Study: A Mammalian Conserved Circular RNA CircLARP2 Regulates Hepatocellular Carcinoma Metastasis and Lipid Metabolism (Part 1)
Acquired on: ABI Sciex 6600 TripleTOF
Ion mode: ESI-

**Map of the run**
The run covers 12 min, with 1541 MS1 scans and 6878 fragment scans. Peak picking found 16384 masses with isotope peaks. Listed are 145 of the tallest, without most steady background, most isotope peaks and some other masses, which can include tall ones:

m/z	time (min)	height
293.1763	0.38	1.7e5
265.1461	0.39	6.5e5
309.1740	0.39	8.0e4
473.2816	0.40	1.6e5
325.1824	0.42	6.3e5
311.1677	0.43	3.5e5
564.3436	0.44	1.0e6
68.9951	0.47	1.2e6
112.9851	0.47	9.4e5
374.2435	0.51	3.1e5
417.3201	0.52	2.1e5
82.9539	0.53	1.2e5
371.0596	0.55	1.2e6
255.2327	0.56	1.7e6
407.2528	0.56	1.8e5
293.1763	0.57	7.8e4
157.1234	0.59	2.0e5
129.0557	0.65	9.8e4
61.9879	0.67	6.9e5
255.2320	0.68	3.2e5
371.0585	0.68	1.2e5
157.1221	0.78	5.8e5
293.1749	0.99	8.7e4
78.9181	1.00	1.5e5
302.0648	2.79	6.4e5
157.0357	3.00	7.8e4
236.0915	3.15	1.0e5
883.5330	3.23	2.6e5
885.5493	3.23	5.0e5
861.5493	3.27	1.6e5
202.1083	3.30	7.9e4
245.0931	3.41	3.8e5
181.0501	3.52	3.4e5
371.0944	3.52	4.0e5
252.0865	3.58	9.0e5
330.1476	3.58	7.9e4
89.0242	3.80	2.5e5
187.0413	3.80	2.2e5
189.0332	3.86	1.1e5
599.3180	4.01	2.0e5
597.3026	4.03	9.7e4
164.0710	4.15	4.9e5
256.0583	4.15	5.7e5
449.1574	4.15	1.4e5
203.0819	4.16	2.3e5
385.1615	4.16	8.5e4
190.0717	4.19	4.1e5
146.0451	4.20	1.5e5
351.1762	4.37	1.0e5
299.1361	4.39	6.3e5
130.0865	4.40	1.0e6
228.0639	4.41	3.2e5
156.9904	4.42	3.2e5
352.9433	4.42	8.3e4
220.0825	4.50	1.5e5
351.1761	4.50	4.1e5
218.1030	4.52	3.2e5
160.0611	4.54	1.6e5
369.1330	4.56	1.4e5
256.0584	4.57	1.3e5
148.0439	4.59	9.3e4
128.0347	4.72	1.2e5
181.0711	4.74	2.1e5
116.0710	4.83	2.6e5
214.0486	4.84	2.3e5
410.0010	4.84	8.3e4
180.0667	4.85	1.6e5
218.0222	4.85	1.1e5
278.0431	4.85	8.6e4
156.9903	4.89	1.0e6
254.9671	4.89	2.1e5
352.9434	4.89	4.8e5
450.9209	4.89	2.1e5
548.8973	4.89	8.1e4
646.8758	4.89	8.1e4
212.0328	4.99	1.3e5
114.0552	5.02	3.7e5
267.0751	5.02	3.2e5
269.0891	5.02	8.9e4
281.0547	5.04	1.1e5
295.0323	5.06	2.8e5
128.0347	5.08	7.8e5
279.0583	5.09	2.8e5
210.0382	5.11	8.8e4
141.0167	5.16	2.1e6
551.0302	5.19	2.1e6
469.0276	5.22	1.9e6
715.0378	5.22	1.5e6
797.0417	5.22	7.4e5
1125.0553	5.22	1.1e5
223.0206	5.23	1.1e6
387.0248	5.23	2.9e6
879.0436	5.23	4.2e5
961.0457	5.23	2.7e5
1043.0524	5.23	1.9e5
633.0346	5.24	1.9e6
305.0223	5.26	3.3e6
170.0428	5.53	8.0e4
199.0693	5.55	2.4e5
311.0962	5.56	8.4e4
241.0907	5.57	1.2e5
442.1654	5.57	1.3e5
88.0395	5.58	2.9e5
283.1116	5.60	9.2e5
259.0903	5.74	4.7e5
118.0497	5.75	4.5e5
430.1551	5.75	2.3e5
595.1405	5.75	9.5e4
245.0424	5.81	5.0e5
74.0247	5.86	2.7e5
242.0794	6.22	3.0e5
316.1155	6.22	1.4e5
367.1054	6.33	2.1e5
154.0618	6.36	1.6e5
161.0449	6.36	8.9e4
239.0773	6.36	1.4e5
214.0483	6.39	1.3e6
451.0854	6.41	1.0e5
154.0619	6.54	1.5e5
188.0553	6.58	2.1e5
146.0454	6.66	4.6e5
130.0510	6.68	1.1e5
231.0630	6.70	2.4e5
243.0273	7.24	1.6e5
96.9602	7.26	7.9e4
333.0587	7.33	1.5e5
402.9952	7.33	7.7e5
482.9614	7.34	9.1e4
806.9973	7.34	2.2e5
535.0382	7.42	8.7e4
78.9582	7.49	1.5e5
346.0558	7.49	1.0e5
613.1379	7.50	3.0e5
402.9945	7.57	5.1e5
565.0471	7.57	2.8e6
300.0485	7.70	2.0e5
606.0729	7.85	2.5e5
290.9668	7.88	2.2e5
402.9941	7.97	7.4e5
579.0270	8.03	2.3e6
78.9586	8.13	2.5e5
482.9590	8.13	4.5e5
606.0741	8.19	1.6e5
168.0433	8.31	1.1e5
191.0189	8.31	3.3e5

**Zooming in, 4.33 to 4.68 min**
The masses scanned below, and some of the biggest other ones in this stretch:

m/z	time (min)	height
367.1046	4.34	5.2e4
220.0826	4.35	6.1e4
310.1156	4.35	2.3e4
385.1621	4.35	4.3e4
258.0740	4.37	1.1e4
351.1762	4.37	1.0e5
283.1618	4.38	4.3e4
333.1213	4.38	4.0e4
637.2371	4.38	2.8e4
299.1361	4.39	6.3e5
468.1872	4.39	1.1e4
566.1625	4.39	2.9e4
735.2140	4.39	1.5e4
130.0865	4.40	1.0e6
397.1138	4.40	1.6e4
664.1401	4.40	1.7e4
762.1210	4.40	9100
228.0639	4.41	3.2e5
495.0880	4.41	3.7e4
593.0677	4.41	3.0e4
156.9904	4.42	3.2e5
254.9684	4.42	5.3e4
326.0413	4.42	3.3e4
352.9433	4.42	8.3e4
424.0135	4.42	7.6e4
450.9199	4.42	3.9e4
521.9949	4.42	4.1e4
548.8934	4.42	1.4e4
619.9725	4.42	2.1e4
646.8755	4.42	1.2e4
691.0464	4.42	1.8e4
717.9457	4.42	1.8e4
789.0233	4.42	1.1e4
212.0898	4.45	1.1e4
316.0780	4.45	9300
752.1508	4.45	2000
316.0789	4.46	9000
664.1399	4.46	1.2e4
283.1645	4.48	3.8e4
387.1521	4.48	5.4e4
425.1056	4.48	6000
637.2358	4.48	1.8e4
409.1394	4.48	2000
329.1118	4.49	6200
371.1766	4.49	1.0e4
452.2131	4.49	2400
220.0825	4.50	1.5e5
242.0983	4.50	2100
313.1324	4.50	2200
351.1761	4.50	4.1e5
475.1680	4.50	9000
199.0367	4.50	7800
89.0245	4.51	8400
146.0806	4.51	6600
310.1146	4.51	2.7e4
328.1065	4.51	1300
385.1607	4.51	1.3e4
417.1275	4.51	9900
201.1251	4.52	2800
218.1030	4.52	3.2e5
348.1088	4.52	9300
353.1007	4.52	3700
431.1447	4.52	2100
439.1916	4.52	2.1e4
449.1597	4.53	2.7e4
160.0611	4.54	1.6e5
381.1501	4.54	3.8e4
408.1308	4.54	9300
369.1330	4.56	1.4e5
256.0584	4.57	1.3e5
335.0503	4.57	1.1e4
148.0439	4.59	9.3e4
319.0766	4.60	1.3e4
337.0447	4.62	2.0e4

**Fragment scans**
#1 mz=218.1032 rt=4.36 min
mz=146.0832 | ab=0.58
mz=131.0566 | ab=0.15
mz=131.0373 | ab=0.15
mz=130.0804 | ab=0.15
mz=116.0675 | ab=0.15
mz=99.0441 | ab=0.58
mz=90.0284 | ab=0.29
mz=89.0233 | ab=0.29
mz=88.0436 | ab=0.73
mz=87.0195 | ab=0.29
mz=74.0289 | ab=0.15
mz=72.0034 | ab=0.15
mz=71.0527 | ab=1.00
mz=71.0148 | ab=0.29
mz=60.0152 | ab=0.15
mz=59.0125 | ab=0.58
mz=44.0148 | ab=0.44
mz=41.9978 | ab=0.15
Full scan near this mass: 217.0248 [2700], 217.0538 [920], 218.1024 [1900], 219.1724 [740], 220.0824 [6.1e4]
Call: Composition C9H16NO5-; not identified further. Much of the strong signal is not assigned to this ion.

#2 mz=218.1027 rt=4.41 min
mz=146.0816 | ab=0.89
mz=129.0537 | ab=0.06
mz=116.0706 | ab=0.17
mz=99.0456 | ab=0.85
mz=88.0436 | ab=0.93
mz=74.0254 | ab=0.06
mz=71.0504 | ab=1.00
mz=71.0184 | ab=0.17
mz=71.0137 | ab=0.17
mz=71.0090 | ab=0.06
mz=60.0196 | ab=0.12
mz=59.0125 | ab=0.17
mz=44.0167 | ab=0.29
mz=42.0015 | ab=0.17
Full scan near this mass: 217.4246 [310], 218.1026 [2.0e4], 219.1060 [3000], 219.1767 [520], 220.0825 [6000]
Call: C9H17NO5, seen as [M-H]-. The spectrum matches pantothenic acid, C(=O)(NCCC(=O)O)C(O)C(C)(C)CO (MSI level 2). Class: Organic oxygen compounds > Organooxygen compounds.
Assigned peaks:
  m/z 59.0125 C2H3O2- acetate or sugar cross-ring ion
  m/z 71.0137 C3H3O2-
  m/z 71.0504 C4H7O- from *C(C)(C)CO
  m/z 99.0456 C5H7O2-
  m/z 116.0706 C5H10NO2-
  m/z 146.0816 C6H12NO3- from *NC(=O)C(O)C(C)(C)CO

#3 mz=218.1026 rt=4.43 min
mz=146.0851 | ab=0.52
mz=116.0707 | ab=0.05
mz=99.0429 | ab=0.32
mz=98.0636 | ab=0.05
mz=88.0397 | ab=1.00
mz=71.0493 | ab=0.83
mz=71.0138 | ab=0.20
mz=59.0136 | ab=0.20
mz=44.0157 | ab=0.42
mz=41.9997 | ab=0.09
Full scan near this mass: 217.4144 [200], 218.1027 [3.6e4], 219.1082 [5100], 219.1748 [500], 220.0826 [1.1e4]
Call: Level 2: pantothenic acid | C9H17NO5 | [M-H]- | C(O)(C(=O)NCCC(=O)O)C(C)(C)CO. (Organic oxygen compounds > Organooxygen compounds).
Assigned peaks:
  m/z 41.9997 CNO- cyanate
  m/z 44.0157 CH2NO-
  m/z 59.0136 C2H3O2- acetate or sugar cross-ring ion
  m/z 71.0138 C3H3O2-
  m/z 71.0493 C4H7O- from *C(C)(C)CO
  m/z 88.0397 C3H6NO2-
  m/z 116.0707 C5H10NO2-

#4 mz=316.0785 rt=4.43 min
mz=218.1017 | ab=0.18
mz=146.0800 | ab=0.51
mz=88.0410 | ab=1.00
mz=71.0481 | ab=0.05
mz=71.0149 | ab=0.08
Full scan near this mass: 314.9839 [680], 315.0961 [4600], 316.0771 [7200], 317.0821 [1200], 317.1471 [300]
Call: Best ion formula, uncertain: C10H19ClNO8-. This ion alone may not settle the call. (p = 0.66).
Assigned peaks:
  m/z 71.0149 C3H3O2-
  m/z 88.0410 C3H6NO2-
  m/z 218.1017 C9H16NO5- loss of CH3ClO3

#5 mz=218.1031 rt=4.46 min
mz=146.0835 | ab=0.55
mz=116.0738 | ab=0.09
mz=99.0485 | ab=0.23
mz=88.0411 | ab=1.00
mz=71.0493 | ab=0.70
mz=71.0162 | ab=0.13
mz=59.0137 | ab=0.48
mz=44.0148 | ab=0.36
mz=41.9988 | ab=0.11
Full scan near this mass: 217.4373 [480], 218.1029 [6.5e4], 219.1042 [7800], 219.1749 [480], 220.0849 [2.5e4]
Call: Putatively pantothenic acid (C9H17NO5, [M-H]-): CC(C)(CO)C(O)C(=O)NCCC(=O)O. Belongs to Organic oxygen compounds / Organooxygen compounds.
Assigned peaks:
  m/z 41.9988 CNO- cyanate
  m/z 44.0148 CH2NO-
  m/z 59.0137 C2H3O2- acetate or sugar cross-ring ion
  m/z 71.0493 C4H7O- from *C(C)(C)CO
  m/z 88.0411 C3H6NO2-
  m/z 146.0835 C6H12NO3- from *NC(=O)C(O)C(C)(C)CO

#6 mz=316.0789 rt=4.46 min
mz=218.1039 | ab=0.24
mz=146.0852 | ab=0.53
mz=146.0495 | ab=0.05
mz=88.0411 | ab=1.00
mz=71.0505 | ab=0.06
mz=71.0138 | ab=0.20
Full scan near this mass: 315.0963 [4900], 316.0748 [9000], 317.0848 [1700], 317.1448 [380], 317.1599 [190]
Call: Composition C10H19ClNO8-; not identified further. This ion alone may not settle the call. (p = 0.93).
Assigned peaks:
  m/z 71.0138 C3H3O2-
  m/z 71.0505 C4H7O-
  m/z 88.0411 C3H6NO2-
  m/z 218.1039 C9H16NO5- loss of CH3ClO3

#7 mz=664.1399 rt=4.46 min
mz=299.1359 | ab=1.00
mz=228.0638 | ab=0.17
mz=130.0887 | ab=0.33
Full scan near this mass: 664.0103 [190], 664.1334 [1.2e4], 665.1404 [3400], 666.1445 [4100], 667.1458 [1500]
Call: Ranked ion formulas (unconfirmed): C24H31N3O17P- 0.09. By mass alone: 130.0887 C6H12NO2-.

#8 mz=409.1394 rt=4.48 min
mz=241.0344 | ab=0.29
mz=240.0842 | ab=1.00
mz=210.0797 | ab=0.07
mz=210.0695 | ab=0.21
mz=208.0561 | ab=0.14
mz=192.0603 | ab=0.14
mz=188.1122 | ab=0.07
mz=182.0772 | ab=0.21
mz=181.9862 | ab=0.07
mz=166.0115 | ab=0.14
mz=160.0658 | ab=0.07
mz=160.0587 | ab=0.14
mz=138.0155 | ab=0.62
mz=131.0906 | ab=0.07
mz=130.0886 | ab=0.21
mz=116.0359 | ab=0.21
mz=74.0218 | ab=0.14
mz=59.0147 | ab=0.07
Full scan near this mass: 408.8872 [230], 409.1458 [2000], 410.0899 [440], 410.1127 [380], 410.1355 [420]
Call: Ranked ion formulas (unconfirmed): C14H25N4O8S- 0.16. By mass alone: 130.0886 C6H12NO2-, 59.0147 C2H3O2-.

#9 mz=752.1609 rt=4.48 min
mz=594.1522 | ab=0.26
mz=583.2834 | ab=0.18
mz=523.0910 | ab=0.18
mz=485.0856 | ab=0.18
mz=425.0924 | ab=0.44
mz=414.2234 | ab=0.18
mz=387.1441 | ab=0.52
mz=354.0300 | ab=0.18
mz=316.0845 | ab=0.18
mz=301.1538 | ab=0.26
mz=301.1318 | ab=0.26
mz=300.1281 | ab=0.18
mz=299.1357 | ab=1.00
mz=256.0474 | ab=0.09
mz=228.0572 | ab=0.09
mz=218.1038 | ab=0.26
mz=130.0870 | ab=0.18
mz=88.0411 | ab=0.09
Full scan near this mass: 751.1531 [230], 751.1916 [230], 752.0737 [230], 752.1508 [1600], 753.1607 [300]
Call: Ranked ion formulas (unconfirmed): C39H30NO15- 0.45; C32H34NO20- 0.14. By mass alone: 88.0411 C3H6NO2-.

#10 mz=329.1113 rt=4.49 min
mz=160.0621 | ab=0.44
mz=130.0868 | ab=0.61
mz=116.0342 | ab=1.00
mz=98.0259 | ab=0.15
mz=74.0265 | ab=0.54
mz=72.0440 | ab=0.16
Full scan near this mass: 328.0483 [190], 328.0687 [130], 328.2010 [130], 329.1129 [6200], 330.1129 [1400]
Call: By mass alone: 116.0342 C4H6NO3-, 98.0259 C4H4NO2-, 72.0440 C3H6NO-.

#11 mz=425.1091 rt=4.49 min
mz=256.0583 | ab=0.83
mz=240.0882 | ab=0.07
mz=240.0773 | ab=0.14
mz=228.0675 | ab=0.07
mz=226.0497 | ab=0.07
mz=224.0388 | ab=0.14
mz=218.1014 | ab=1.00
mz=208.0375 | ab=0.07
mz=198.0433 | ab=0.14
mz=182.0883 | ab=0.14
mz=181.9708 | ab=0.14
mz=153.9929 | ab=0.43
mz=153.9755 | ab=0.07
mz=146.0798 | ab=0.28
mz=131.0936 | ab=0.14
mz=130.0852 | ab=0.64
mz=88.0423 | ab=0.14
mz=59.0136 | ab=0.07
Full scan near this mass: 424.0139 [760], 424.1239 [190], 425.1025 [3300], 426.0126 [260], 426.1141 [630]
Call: Ranked ion formulas (unconfirmed): C13H22N4O10P- 0.08. By mass alone: 59.0136 C2H3O2-.

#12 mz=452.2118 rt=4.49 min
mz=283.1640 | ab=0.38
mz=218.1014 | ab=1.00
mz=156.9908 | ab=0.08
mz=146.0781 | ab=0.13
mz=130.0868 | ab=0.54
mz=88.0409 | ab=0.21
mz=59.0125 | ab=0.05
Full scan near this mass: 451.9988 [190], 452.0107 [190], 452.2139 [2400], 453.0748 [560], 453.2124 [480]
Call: By mass alone: 88.0409 C3H6NO2-, 59.0125 C2H3O2-.

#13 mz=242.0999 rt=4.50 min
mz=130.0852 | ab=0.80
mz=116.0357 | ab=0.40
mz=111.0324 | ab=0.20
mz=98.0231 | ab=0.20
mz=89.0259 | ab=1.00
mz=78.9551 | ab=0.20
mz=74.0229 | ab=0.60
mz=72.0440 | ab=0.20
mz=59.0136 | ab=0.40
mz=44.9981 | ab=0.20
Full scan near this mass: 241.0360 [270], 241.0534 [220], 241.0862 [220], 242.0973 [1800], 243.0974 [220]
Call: By mass alone: 72.0440 C3H6NO-, 59.0136 C2H3O2-.

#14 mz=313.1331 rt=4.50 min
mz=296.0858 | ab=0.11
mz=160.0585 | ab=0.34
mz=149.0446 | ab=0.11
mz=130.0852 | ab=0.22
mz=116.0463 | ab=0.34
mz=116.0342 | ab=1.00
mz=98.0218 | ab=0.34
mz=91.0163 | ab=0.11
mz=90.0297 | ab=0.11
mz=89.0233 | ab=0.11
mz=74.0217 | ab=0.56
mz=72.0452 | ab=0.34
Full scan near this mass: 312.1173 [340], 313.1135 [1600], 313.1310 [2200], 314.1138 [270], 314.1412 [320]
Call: By mass alone: 116.0342 C4H6NO3-, 89.0233 C3H5O3-, 72.0452 C3H6NO-.

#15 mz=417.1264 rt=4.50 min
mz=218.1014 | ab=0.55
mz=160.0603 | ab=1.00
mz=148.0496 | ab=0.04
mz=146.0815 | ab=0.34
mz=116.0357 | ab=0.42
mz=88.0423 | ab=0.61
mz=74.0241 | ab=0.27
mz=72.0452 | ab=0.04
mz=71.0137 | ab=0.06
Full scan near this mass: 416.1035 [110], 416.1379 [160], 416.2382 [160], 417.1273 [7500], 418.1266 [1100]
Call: By mass alone: 146.0815 C6H12NO3-, 74.0241 C2H4NO2-, 71.0137 C3H3O2-. Commonly read as 74.0241 (glycinate), though other structures fit.

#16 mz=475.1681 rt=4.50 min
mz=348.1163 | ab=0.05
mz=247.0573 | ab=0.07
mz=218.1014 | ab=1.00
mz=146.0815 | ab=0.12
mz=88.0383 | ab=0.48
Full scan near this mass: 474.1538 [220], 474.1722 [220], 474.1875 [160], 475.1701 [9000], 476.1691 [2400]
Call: Ranked ion formulas (unconfirmed): C18H27N4O11- 0.17. By mass alone: 146.0815 C6H12NO3-.

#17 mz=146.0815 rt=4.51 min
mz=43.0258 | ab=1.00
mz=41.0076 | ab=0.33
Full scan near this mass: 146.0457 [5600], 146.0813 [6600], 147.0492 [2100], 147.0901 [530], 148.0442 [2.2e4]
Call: Comes out with scan 2, whose fragments include this mass, so it may be a piece broken off in the ion source. Without that clue: Composition C6H12NO3-; not identified further. This scan alone may not settle the call. Much of the strong signal is not assigned to this ion.

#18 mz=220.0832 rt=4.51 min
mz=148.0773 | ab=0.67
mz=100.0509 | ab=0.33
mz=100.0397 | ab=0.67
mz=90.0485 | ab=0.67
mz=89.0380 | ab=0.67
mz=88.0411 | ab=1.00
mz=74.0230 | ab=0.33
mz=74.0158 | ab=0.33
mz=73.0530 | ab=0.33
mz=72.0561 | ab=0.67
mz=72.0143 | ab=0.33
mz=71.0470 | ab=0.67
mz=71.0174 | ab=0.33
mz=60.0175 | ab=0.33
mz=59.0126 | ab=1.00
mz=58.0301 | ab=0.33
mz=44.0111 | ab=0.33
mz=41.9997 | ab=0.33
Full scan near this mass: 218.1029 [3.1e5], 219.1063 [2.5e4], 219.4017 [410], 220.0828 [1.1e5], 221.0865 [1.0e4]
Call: Best ion formula, uncertain: C8H14NO6-. (p = 0.75).
Assigned peaks:
  m/z 41.9997 CNO-
  m/z 58.0301 C2H4NO-
  m/z 59.0126 C2H3O2-
  m/z 88.0411 C3H6NO2-
  m/z 89.0380 C7H5-
  m/z 100.0397 C4H6NO2-

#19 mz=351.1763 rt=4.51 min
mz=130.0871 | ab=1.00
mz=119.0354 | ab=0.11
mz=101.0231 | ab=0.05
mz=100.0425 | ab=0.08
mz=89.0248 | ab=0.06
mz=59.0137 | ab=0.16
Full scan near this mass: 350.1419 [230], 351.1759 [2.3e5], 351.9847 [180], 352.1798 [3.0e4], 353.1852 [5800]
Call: Best ion formula, uncertain: C14H27N2O8-. (p = 0.52).
Assigned peaks:
  m/z 59.0137 C2H3O2-
  m/z 89.0248 C3H5O3-
  m/z 101.0231 C4H5O3-
  m/z 119.0354 C4H7O4-
  m/z 130.0871 C6H12NO2-

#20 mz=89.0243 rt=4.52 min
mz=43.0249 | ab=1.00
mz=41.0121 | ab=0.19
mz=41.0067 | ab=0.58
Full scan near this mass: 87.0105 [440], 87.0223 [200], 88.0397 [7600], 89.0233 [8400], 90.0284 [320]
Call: Best ion formula, uncertain: C3H5O3-. Much of the strong signal is not assigned to this ion.

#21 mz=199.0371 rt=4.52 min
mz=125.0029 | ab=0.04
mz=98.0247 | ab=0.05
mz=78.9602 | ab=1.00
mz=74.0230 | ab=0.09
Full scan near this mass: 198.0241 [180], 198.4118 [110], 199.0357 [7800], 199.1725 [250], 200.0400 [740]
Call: C5H12O6P-; most likely C5H13O6P as [M-H]-. No structure assigned. (p = 0.98).
Chance of each structure for C5H13O6P [M-H]-:
  2,3-dihydroxypropyl ethyl hydrogen phosphate, CCOP(=O)(O)OCC(O)CO, p=0.29
  1,3-dihydroxypropan-2-yl ethyl hydrogen phosphate, CCOP(=O)(O)OC(CO)CO, p=0.26
  other, p=0.45
Assigned peaks:
  m/z 78.9602 O3P-

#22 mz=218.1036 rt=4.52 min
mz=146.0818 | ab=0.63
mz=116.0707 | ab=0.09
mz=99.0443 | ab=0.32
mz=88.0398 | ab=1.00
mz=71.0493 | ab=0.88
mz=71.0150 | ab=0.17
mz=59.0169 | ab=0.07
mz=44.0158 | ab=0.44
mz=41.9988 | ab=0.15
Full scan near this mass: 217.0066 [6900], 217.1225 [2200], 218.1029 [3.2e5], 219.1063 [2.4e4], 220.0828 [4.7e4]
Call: [M-H]- of pantothenic acid (C9H17NO5); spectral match. CC(C)(CO)C(O)C(=O)NCCC(=O)O Stereochemistry is not determined. (Organic oxygen compounds / Organooxygen compounds).
Assigned peaks:
  m/z 41.9988 CNO- cyanate
  m/z 44.0158 CH2NO-
  m/z 71.0150 C3H3O2-
  m/z 71.0493 C4H7O- from *C(C)(C)CO
  m/z 88.0398 C3H6NO2-
  m/z 99.0443 C5H7O2-
  m/z 116.0707 C5H10NO2-
  m/z 146.0818 C6H12NO3- from *NC(=O)C(O)C(C)(C)CO

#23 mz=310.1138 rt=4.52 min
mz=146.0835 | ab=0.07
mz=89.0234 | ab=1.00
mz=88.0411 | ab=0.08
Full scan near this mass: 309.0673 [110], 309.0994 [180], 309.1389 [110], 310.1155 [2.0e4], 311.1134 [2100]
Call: Best ion formula, uncertain: C11H20NO9-. (p = 0.70).
Assigned peaks:
  m/z 88.0411 C3H6NO2-
  m/z 89.0234 C3H5O3-
  m/z 146.0835 C6H12NO3-

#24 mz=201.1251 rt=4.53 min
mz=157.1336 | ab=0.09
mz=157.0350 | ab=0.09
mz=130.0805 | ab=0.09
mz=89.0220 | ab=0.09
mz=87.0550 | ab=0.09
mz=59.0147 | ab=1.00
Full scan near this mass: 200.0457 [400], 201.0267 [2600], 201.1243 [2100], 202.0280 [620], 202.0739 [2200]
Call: Composition C9H17N2O3-; not identified further. (p = 0.97).
Assigned peaks:
  m/z 59.0147 C2H3O2-
  m/z 87.0550 C3H7N2O-
  m/z 157.1336 C8H17N2O- loss of CO2

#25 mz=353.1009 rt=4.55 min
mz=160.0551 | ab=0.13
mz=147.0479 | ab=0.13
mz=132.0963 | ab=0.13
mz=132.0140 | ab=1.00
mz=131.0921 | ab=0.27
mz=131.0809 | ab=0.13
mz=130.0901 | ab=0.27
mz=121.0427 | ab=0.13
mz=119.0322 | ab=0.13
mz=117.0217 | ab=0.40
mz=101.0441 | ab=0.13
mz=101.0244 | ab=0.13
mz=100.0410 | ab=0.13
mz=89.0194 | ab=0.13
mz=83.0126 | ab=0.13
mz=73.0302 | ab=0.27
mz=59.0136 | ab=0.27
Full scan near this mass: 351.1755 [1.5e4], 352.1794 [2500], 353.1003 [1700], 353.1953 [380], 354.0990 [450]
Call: By mass alone: 100.0410 C4H6NO2-, 73.0302 C3H5O2-, 59.0136 C2H3O2-.

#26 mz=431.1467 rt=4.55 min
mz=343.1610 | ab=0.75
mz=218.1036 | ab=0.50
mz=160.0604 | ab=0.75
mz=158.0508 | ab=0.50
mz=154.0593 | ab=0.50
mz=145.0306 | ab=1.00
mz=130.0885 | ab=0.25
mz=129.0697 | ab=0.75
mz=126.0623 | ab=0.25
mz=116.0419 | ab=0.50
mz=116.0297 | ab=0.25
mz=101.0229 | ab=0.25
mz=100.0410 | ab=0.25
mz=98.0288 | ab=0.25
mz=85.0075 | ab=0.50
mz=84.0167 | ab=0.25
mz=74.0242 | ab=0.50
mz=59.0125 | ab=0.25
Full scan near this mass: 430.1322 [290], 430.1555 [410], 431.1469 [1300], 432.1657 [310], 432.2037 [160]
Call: By mass alone: 130.0885 C6H12NO2-, 100.0410 C4H6NO2-, 74.0242 C2H4NO2-, 59.0125 C2H3O2-. Commonly read as 74.0242 (glycinate), though other structures fit.

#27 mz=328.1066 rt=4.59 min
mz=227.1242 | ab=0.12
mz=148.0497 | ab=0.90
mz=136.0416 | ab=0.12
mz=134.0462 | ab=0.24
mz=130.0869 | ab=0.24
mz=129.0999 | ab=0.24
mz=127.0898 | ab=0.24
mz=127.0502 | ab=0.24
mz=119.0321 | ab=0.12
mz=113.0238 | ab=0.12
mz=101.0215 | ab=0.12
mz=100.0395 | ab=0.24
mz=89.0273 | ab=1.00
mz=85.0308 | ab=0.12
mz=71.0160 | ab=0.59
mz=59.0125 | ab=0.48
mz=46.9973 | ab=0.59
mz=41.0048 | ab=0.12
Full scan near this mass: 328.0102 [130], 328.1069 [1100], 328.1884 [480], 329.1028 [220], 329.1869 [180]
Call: By mass alone: 85.0308 C4H5O2-, 59.0125 C2H3O2-, 41.0048 C2HO-.

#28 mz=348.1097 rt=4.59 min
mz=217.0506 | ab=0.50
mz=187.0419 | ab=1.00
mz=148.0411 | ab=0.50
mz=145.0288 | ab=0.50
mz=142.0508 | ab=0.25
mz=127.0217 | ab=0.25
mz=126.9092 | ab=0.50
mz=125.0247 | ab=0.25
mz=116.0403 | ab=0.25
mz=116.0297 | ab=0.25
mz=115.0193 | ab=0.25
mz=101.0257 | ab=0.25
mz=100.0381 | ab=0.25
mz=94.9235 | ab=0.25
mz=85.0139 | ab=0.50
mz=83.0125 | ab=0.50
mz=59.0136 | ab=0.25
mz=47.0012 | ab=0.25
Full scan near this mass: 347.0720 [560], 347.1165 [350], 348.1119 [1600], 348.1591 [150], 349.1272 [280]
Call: Losses from the precursor: C8H13NO5 to 145.0288. By mass alone: 59.0136 C2H3O2-.

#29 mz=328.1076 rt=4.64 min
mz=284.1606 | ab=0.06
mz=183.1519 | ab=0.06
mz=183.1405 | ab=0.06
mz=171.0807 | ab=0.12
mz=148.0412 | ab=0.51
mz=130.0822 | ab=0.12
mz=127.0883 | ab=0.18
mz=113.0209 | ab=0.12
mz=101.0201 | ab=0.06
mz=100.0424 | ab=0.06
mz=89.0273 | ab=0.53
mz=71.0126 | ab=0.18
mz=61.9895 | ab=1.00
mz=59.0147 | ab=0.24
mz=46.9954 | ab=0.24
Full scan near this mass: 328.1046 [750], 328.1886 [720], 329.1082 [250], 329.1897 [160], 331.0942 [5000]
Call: By mass alone: 71.0126 C3H3O2-, 59.0147 C2H3O2-. The spectrum may be mixed.

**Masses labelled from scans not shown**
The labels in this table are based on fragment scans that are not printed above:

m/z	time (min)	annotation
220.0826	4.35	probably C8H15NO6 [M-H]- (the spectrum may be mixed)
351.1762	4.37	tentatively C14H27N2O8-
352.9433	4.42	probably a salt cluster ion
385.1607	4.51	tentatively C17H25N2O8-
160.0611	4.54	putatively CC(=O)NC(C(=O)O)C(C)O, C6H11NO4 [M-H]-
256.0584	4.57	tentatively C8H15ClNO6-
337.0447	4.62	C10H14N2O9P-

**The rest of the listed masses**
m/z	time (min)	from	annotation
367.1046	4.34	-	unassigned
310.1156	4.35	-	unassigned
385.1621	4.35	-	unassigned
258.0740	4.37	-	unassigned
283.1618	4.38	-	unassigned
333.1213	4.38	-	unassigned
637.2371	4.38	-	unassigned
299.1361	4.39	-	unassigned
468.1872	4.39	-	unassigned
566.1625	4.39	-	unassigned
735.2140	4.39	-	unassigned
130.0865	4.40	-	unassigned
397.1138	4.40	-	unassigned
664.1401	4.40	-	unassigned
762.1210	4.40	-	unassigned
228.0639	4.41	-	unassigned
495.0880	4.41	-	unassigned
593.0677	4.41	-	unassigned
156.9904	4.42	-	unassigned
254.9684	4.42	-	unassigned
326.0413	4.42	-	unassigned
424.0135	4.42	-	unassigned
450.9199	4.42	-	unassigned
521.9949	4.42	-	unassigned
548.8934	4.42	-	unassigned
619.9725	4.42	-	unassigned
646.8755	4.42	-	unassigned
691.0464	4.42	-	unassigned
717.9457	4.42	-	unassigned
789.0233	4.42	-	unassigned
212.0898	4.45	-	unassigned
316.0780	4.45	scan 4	tentatively C10H19ClNO8-
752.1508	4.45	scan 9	unassigned
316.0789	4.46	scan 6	probably C10H19ClNO8-
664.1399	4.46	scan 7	unassigned
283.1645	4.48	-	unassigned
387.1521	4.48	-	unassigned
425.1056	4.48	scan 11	unassigned
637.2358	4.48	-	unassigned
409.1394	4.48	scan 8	unassigned
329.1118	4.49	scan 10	unassigned
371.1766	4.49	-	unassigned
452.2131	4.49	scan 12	unassigned
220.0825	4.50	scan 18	tentatively C8H14NO6-
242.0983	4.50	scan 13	unassigned
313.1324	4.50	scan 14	unassigned
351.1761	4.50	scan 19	tentatively C14H27N2O8-
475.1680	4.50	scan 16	unassigned
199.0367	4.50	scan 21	probably C5H13O6P [M-H]-
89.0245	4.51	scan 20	tentatively C3H5O3- (the spectrum may be mixed)
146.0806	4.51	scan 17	probably C6H12NO3- (the spectrum may be mixed)
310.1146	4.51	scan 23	tentatively C11H20NO9-
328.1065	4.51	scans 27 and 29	unassigned
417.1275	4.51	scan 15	unassigned
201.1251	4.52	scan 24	C9H17N2O3-
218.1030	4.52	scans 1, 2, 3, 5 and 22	putatively pantothenic acid, C9H17NO5 [M-H]-
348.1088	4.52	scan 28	unassigned
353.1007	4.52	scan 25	unassigned
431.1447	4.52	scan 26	unassigned
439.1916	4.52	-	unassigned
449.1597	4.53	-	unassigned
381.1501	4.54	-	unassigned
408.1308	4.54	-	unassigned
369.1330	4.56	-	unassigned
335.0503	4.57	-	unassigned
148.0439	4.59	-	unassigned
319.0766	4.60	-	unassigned